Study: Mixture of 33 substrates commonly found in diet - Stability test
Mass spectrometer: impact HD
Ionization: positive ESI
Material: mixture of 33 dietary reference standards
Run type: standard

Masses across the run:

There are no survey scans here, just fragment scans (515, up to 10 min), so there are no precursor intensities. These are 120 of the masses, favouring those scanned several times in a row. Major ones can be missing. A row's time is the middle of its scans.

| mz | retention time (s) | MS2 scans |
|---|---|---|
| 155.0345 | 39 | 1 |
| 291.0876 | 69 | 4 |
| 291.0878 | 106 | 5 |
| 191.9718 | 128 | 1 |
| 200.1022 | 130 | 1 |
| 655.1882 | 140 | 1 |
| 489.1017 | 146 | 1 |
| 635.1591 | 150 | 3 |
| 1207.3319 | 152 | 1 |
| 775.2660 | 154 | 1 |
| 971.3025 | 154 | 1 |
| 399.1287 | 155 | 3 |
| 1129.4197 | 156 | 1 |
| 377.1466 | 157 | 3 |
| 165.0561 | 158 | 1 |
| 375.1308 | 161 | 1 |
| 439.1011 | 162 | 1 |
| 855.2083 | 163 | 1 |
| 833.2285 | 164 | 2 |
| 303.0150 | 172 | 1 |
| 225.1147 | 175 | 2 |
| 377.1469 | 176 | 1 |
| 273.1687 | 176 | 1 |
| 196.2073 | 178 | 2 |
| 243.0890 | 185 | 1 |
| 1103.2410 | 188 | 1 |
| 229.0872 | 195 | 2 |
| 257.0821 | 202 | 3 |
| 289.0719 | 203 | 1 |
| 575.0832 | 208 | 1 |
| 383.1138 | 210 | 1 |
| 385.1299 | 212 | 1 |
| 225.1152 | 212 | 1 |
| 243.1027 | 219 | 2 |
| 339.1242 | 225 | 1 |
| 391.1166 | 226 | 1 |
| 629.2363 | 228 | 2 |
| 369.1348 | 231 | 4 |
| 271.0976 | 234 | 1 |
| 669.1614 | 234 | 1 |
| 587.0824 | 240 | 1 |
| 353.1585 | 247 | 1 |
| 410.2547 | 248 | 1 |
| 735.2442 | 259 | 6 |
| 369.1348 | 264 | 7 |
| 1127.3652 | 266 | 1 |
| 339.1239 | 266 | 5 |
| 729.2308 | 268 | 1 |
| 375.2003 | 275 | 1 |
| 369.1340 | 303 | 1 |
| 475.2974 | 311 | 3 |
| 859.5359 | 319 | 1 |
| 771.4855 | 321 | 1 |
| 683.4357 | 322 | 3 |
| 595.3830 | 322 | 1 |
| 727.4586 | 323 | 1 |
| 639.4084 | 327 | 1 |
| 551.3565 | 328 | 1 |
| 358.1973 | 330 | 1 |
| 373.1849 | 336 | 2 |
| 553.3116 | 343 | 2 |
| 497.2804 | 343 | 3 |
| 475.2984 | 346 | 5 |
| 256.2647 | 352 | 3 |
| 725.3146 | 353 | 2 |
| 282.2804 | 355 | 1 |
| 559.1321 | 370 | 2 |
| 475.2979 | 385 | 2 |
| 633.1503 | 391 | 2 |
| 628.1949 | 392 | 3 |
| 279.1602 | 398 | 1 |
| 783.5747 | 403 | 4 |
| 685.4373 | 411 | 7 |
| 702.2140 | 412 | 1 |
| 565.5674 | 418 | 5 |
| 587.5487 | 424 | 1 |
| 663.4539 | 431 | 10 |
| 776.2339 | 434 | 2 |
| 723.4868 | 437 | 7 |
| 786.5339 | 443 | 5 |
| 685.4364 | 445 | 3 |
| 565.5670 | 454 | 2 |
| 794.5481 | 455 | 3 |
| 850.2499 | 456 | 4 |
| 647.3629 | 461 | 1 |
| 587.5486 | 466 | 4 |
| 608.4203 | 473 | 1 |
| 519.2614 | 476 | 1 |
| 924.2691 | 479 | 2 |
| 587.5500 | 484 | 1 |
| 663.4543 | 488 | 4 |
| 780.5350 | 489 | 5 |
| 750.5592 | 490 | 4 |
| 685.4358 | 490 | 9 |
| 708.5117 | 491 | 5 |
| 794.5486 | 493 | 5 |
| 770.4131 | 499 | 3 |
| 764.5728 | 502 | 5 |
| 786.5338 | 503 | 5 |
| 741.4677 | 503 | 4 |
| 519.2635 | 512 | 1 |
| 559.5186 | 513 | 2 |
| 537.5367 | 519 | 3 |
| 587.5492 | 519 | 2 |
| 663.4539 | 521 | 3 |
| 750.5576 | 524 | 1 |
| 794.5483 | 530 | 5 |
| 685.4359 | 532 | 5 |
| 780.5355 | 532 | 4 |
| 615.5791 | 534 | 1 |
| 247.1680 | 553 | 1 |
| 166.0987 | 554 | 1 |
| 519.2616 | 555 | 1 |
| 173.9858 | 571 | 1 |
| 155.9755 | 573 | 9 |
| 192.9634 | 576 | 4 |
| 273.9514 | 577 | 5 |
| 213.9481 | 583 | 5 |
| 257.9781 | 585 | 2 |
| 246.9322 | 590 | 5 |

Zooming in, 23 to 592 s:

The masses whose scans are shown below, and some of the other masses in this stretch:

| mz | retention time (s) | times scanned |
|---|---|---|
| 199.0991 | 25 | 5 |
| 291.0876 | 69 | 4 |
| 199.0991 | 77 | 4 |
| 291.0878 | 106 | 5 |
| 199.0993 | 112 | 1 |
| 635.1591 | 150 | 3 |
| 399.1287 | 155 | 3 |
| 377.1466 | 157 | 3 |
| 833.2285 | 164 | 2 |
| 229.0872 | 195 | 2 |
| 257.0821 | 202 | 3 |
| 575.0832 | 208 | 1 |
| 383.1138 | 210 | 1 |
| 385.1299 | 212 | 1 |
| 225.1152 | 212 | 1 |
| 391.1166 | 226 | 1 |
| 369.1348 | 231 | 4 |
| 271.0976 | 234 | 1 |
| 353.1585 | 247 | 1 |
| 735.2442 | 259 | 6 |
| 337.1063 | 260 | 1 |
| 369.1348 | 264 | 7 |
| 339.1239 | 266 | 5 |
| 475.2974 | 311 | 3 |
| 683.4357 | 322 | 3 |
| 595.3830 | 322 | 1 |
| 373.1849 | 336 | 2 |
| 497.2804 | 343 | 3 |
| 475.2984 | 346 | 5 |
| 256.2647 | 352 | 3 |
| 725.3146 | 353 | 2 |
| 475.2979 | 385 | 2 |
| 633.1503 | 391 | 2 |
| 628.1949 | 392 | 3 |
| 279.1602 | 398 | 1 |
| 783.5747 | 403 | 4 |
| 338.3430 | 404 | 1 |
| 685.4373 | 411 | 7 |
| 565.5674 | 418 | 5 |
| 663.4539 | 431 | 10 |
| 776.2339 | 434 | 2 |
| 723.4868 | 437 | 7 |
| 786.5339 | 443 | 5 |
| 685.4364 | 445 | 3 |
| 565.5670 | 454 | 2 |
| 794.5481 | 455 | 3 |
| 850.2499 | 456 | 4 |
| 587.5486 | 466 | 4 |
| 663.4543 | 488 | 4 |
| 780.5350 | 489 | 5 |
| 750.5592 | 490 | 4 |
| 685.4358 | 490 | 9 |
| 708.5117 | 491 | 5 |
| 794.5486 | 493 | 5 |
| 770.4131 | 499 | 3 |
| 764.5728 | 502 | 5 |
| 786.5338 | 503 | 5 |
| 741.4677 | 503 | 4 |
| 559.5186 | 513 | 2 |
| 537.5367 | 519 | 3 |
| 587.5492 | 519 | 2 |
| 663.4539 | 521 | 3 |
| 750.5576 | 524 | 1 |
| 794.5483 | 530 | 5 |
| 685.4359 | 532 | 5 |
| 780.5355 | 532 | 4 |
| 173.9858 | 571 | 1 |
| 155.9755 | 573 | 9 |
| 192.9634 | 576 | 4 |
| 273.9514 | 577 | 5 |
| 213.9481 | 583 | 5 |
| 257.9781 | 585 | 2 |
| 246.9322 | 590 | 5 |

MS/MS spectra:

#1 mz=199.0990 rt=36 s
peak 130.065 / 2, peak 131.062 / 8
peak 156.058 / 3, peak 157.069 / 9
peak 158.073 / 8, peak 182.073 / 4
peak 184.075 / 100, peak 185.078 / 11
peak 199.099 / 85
2-Amino-3-methyl-imidazo[4,5-f]quinoline (IQ), C11H10N4, [M+H]+, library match (level 2). SMILES Nc1nc2c3cccnc3ccc2n1C.
Peaks: 130.065 = C9H8N+ (loss of C2H3N3) | 131.062 = C8H7N2+ (loss of C3H4N2) | 158.073 = C9H8N3+ (loss of C2H3N) | 182.073 = C11H8N3+ (loss of NH3) | 184.075 = C10H8N4+• | 199.099 = precursor

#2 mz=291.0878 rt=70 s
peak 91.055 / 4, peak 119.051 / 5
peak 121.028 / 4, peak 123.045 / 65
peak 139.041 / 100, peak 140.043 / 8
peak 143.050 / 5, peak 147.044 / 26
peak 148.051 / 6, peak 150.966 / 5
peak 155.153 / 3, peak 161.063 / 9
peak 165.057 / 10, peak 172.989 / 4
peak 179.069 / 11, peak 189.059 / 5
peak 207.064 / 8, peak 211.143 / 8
Neutral formula C15H14O6 ([M+H]+); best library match epicatechin, SMILES Oc1cc(O)c2c(c1)OC(c1ccc(O)c(O)c1)C(O)C2. Alternative with the same formula: 3`,4,4`,5,7-Pentahydroxyflavan (Oc1cc(O)c2c(c1)OC(c1ccc(O)c(O)c1)CC2O).
Peaks: 119.051 = C8H7O+ | 123.045 = C7H7O2+ | 139.041 = C7H7O3+ | 143.050 = C10H7O+ | 165.057 = C9H9O3+

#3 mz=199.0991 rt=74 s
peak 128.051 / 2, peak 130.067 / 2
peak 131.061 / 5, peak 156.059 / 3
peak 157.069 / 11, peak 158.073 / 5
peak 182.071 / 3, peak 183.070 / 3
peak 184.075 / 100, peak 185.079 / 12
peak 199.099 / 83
Level 2: 2-Amino-3-methyl-imidazo[4,5-f]quinoline (IQ) | C11H10N4 | [M+H]+ | Cn1c(N)nc2c3cccnc3ccc21.
Peaks: 128.051 = C9H6N+ (loss of C2H5N3) | 131.061 = C8H7N2+ (loss of C3H4N2) | 184.075 = C10H8N4+• | 199.099 = precursor

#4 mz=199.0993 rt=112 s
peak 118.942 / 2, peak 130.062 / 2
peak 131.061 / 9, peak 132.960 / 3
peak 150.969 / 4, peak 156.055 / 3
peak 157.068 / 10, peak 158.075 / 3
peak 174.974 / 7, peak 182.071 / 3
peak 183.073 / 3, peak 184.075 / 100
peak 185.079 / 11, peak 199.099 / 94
Low-mass fragments fit 131.061 C8H7N2+. Formula candidates: C11H11N4+, score 0.89. The first would be C11H10N4 as [M+H]+. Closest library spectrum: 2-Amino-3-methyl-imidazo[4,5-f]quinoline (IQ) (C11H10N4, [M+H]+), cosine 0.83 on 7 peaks; too weak to name it.

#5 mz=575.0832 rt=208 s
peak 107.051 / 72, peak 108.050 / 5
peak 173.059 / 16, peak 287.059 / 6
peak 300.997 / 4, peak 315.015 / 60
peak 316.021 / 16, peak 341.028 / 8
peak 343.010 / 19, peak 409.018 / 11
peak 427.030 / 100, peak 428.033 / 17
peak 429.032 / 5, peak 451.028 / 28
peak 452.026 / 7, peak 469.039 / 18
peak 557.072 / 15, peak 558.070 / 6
Mass differences fit H2O to 557.072. Low-mass fragments fit 107.051 C7H7O+. Formula: undetermined. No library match.

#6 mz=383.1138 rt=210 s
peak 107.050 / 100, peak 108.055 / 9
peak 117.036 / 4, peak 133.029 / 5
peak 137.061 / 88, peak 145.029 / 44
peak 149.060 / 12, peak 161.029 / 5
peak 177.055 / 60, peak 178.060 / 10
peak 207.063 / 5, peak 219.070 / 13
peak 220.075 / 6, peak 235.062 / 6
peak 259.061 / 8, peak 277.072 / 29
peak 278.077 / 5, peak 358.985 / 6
Tentative composition C21H19O7+. A better scan would help confirm this.
Structure candidates for C21H18O7 [M+H]+, most likely first: COc1cc(C=CC(=O)C(=O)C(=O)C=Cc2ccc(O)c(OC)c2)ccc1O 0.24 | none of these 0.76
Peaks: 107.050 = C7H7O+ | 133.029 = C8H5O2+ | 137.061 = C8H9O2+ | 145.029 = C9H5O2+ | 177.055 = C10H9O3+ | 235.062 = C12H11O5+ | 259.061 = C14H11O5+ | 277.072 = C14H13O6+

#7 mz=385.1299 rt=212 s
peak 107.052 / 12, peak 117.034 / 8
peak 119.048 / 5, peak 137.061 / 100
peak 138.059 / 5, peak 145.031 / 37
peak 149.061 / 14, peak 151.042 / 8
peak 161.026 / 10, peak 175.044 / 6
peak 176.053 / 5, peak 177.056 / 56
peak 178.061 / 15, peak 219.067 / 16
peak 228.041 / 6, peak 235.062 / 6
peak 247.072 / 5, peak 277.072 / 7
Formula: undetermined. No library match.

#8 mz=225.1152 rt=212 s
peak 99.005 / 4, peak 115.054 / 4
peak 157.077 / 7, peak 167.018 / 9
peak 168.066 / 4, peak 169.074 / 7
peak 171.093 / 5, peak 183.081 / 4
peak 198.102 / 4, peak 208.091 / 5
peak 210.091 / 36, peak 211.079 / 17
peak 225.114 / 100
[M+H]+ of C13H12N4; best candidate, uncertain: PHIP, Cn1c(N)nc2ncc(-c3ccccc3)cc21.
Structure candidates for C13H12N4 [M+H]+, most likely first: PHIP, Cn1c(N)nc2ncc(-c3ccccc3)cc21 0.64 | none of these 0.36
Peaks: 115.054 = C9H7+ | 157.077 = C10H9N2+ (loss of C3H4N2) | 171.093 = C11H11N2+ (loss of C2H2N2) | 183.081 = C11H9N3+• | 210.091 = C12H10N4+• | 225.114 = precursor

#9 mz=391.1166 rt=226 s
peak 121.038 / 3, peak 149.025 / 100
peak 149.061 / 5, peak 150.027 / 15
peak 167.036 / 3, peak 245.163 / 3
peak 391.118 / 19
Tentative composition C21H20NaO6+.
Peaks: 149.025 = C8H5O3+ | 149.061 = C9H9O2+ | 391.118 = precursor

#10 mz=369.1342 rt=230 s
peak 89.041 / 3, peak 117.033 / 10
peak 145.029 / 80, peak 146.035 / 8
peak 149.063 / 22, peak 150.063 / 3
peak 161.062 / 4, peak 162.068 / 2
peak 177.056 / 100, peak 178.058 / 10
Level 2: curcumin | C21H20O6 | [M+H]+ | COc1cc(C=CC(=O)CC(=O)C=Cc2ccc(O)c(OC)c2)ccc1O.
Peaks: 145.029 = C9H5O2+ | 161.062 = C10H9O2+ | 177.056 = C10H9O3+ feruloyl acylium

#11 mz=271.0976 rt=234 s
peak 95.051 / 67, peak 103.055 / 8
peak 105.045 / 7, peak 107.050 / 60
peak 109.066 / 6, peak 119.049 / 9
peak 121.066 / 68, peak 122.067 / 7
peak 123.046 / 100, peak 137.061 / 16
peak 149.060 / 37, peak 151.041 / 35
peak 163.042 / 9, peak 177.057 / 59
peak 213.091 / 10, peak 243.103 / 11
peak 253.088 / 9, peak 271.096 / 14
Likely formula C16H14O4 ([M+H]+, ion C16H15O4+).
Structure candidates for C16H14O4 [M+H]+, most likely first: 3-(4-hydroxyphenyl)-7-methoxy-2,3-dihydrochromen-4-one, COc1ccc2c(c1)OCC(c1ccc(O)cc1)C2=O (in silico) 0.07 | Cc1c(O)ccc2c1OCC(c1ccc(O)cc1)C2=O 0.06 | Cc1cc(O)cc2c1C(=O)C(c1ccc(O)cc1)CO2 0.04 | 4-(7,8-dihydro-6H-[1,3]dioxolo[4,5-g]chromen-7-yl)phenol, Oc1ccc(C2COc3cc4c(cc3C2)OCO4)cc1 0.04 | none of these 0.79
Peaks: 95.051 = C6H7O+ | 103.055 = C8H7+ | 107.050 = C7H7O+ | 109.066 = C7H9O+ | 121.066 = C8H9O+ | 137.061 = C8H9O2+ | 149.060 = C9H9O2+ | 151.041 = C8H7O3+ | 177.057 = C10H9O3+ (loss of C6H6O) | 243.103 = C15H15O3+ (loss of CO) | 253.088 = C16H13O3+ (loss of H2O) | 271.096 = precursor

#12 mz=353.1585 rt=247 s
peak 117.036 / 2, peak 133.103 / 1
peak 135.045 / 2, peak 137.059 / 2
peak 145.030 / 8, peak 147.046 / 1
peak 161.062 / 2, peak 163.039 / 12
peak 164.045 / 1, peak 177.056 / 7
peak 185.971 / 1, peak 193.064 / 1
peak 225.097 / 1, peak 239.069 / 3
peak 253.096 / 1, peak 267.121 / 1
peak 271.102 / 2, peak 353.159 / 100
Low-mass fragments fit 133.103 C10H13+. Formula: undetermined. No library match.

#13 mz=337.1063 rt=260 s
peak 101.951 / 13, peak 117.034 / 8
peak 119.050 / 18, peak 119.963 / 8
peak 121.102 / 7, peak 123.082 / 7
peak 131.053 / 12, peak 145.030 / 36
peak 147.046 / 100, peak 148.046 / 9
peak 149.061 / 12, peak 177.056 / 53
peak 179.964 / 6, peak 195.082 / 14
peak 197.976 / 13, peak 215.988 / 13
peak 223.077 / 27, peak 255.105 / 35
Low-mass fragments fit 121.102 C9H13+. Formula: undetermined. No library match.

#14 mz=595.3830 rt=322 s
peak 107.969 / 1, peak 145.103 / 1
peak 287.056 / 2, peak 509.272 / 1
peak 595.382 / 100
Tentative composition C31H56NaO9+. Another ion of the same compound would help confirm this.
Peaks: 145.103 = C11H13+ | 595.382 = precursor

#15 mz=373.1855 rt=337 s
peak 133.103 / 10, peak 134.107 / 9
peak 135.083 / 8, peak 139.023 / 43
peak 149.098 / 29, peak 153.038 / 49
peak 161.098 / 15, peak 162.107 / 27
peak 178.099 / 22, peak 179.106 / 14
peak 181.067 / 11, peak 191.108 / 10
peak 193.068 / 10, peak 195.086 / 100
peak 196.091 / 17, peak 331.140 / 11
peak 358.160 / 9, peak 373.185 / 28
Mass differences fit C3H6 to 331.140. Low-mass fragments fit 149.098 C10H13O+, 133.103 C10H13+. Formula: undetermined. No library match.

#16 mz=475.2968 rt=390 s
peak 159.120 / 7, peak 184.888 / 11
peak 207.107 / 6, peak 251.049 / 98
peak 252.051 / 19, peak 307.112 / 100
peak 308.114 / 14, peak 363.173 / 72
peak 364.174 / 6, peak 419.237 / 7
Likely formula C28H43O4P ([M+H]+, ion C28H44O4P+). Class: Organic phosphoric acids and derivatives.
Peaks: 251.049 = C12H12O4P+ | 307.112 = C16H20O4P+ | 363.173 = C20H28O4P+ | 419.237 = C24H36O4P+ (loss of C4H8)

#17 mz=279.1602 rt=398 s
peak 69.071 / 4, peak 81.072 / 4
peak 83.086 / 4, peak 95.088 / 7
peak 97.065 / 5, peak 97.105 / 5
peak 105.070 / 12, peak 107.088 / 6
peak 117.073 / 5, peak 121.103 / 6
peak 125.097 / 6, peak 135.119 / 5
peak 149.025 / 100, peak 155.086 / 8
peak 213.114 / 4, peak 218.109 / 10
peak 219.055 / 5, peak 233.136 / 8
Likely formula C16H22O4 ([M+H]+, ion C16H23O4+). Class: Benzene and substituted derivatives.
Structure candidates for C16H22O4 [M+H]+, most likely first: Dibutyl phthalate, CCCCOC(=O)c1ccccc1C(=O)OCCCC 0.11 | Octyl hydrogen phthalate, CCCCCCCCOC(=O)c1ccccc1C(=O)O 0.03 | none of these 0.86
Peaks: 97.065 = C6H9O+ | 105.070 = C8H9+ | 125.097 = C8H13O+ | 149.025 = C8H5O3+ | 213.114 = C11H17O4+ (loss of C5H6)

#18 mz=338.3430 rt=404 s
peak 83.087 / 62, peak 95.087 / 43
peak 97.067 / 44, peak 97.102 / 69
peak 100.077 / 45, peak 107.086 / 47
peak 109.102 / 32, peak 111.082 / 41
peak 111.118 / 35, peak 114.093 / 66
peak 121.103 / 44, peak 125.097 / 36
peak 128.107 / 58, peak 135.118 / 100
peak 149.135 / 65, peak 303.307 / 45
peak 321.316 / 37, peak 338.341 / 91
Mass differences fit H2O + NH3 to 303.307. Low-mass fragments fit 135.118 C10H15+, 111.118 C8H15+, 111.082 C7H11O+, 109.102 C8H13+, 107.086 C8H11+, 100.077 C5H10NO+, 97.102 C7H13+. Formula: undetermined. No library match.

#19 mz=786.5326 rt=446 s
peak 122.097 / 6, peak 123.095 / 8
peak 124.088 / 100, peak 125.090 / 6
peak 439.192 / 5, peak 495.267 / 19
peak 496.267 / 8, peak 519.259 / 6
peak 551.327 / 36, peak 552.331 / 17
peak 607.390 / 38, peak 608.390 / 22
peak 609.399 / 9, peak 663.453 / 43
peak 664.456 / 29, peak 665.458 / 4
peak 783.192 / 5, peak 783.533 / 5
Low-mass fragments fit 124.088 C6H10N3+, 122.097 C8H12N+. Formula: undetermined. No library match.

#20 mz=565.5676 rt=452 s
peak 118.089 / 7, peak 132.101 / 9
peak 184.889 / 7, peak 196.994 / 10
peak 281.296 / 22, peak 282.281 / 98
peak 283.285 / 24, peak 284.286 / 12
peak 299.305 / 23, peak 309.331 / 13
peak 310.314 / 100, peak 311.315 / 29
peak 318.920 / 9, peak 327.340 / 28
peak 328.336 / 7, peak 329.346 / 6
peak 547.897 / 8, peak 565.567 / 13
Tentative composition C36H73N2O2+. This spectrum alone may not be enough to confirm it.
Structure candidates for C36H72N2O2 [M+H]+, most likely first: N-[2-(hexadecanoylamino)ethyl]octadecanamide, CCCCCCCCCCCCCCCCCC(=O)NCCNC(=O)CCCCCCCCCCCCCCC 0.08 | CCCCCCCCCCCCCCCC(=O)NCCN(CC)C(=O)CCCCCCCCCCCCCCC (in silico) 0.04 | none of these 0.88
Peaks: 281.296 = C18H37N2+ | 282.281 = C18H36NO+ | 310.314 = C20H40NO+ | 327.340 = C20H43N2O+ | 565.567 = precursor

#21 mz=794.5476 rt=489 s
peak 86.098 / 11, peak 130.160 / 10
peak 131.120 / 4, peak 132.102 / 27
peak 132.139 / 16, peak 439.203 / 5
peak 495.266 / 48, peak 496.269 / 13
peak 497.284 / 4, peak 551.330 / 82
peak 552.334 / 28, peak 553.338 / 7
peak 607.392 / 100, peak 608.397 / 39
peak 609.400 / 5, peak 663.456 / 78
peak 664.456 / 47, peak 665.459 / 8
Low-mass fragments fit 132.139 C7H18NO+, 130.160 C8H20N+. Formula: undetermined. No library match.

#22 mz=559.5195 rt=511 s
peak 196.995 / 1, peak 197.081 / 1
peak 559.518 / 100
Ion formula C34H68N2NaO2+; adduct and structure open. Another ion of the same compound would help confirm this.

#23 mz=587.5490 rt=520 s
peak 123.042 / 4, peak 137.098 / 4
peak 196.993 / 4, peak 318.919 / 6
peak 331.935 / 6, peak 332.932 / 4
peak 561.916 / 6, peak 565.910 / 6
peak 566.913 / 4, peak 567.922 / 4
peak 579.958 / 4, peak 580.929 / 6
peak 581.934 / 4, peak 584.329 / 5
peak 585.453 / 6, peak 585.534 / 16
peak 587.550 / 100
Reads as inorganic or metal-containing ion.

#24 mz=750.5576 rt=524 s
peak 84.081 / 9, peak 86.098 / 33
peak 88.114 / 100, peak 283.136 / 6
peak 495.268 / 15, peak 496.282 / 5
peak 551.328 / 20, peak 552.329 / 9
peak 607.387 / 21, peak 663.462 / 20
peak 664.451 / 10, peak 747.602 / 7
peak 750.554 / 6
Low-mass fragments fit 86.098 C5H12N+, 84.081 C5H10N+. Formula: undetermined. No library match.

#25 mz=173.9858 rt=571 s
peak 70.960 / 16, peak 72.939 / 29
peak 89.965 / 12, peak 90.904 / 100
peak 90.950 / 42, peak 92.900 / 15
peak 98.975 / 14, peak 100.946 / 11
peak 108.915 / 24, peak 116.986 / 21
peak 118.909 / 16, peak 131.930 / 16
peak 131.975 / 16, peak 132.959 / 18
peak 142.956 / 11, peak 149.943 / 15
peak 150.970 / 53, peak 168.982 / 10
Reads as inorganic or metal-containing ion.

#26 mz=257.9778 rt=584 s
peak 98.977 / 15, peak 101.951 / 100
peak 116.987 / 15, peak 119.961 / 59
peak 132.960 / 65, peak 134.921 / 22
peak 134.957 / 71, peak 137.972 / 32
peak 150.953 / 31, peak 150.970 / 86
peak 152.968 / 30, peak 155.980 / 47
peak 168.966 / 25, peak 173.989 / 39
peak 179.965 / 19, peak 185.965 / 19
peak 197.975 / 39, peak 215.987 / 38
Reads as inorganic or metal-containing ion.

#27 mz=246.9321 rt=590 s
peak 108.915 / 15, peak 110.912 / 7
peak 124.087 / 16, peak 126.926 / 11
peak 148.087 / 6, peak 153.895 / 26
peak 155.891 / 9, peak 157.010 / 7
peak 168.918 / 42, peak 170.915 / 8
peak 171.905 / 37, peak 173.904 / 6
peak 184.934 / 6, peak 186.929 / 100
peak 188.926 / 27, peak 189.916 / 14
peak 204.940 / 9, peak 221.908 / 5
Reads as inorganic or metal-containing ion.

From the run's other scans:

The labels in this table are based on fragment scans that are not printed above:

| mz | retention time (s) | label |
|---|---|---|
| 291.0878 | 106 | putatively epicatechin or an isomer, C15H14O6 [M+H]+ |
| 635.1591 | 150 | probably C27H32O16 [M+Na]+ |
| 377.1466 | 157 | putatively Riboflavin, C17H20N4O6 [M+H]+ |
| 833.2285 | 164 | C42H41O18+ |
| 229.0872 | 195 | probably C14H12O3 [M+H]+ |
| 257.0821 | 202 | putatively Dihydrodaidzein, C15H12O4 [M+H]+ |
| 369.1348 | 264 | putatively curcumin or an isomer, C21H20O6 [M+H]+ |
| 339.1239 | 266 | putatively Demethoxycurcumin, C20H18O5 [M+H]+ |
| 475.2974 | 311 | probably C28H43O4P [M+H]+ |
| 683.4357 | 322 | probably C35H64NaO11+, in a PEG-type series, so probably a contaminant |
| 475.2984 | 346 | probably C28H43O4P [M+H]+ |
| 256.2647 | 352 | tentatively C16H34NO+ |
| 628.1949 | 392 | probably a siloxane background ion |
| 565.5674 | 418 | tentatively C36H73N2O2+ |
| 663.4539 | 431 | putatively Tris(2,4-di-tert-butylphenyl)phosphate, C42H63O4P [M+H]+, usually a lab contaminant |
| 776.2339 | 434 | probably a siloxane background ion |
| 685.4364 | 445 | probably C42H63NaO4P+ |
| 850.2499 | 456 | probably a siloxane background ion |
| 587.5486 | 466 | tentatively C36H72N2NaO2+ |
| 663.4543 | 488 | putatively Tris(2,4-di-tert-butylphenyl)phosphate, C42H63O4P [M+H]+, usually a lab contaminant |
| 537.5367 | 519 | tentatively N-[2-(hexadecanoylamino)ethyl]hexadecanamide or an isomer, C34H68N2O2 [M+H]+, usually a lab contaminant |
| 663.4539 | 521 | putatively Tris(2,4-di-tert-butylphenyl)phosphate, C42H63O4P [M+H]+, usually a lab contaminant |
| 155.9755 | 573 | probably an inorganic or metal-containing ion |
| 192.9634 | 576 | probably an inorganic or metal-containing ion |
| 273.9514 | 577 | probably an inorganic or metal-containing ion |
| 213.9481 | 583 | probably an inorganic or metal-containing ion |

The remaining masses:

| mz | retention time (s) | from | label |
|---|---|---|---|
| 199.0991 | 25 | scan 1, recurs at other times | putatively 2-Amino-3-methyl-imidazo[4,5-f]quinoline (IQ), C11H10N4 [M+H]+ (perhaps background, or a peak's tail) |
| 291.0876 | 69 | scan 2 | putatively epicatechin or an isomer, C15H14O6 [M+H]+ |
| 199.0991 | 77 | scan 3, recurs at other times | putatively 2-Amino-3-methyl-imidazo[4,5-f]quinoline (IQ), C11H10N4 [M+H]+ (perhaps background, or a peak's tail) |
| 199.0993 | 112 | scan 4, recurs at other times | unlabelled (perhaps background, or a peak's tail) |
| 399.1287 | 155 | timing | probably [M+Na]+ of the molecule that gives 377.1466 (putatively Riboflavin) |
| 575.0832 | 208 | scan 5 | unlabelled |
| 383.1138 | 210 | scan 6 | tentatively C21H19O7+ |
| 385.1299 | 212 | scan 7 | unlabelled |
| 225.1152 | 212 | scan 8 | tentatively PHIP, C13H12N4 [M+H]+ |
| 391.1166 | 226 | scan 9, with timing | probably [M+Na]+ of the molecule that gives 369.1348 (putatively curcumin) |
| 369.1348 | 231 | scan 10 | putatively curcumin, C21H20O6 [M+H]+ |
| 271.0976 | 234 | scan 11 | probably C16H14O4 [M+H]+ |
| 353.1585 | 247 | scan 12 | unlabelled |
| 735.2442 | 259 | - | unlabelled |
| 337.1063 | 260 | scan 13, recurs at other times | unlabelled (perhaps background, or a peak's tail) |
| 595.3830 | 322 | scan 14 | tentatively C31H56NaO9+, in a PEG-type series, so probably a contaminant |
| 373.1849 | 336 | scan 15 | unlabelled |
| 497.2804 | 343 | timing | probably [M+Na]+ of the molecule that gives 475.2984 (C28H43O4P) |
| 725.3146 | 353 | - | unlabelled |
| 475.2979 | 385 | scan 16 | probably C28H43O4P [M+H]+ |
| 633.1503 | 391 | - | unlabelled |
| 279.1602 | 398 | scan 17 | probably C16H22O4 [M+H]+ |
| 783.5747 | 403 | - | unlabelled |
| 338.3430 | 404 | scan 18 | unlabelled |
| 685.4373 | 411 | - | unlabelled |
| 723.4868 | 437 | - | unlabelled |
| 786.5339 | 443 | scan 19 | unlabelled |
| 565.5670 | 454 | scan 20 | tentatively C36H73N2O2+ |
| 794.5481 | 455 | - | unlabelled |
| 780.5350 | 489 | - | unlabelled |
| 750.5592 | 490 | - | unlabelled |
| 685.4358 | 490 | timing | probably [M+Na]+ of the molecule that gives 663.4543 (putatively Tris(2,4-di-tert-butylphenyl)phosphate), usually a lab contaminant |
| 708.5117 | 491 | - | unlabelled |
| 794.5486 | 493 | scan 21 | unlabelled |
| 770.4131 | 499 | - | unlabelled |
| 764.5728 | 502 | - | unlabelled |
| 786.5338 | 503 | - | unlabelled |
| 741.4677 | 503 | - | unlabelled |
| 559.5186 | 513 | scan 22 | probably C34H68N2NaO2+ |
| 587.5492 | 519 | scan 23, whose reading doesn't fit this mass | unlabelled |
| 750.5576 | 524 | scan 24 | unlabelled |
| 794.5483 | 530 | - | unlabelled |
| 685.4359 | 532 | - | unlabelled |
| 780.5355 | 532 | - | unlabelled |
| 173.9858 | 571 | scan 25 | probably an inorganic or metal-containing ion |
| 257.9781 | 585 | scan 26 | probably an inorganic or metal-containing ion |
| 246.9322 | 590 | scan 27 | probably an inorganic or metal-containing ion |

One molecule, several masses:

- At 157 s, 2 masses probably come from one molecule, putatively Riboflavin (C17H20N4O6): 377.1466 [M+H]+ and 399.1287 [M+Na]+.
- At 231 s, 2 masses probably come from one molecule, putatively curcumin (C21H20O6): 369.1348 [M+H]+ and 391.1166 [M+Na]+.
- At 346 s, 2 masses probably come from one molecule, C28H43O4P: 475.2984 [M+H]+ and 497.2804 [M+Na]+.
- At 488 s, 2 masses probably come from one molecule, putatively Tris(2,4-di-tert-butylphenyl)phosphate (C42H63O4P), usually a lab contaminant: 663.4543 [M+H]+ and 685.4358 [M+Na]+.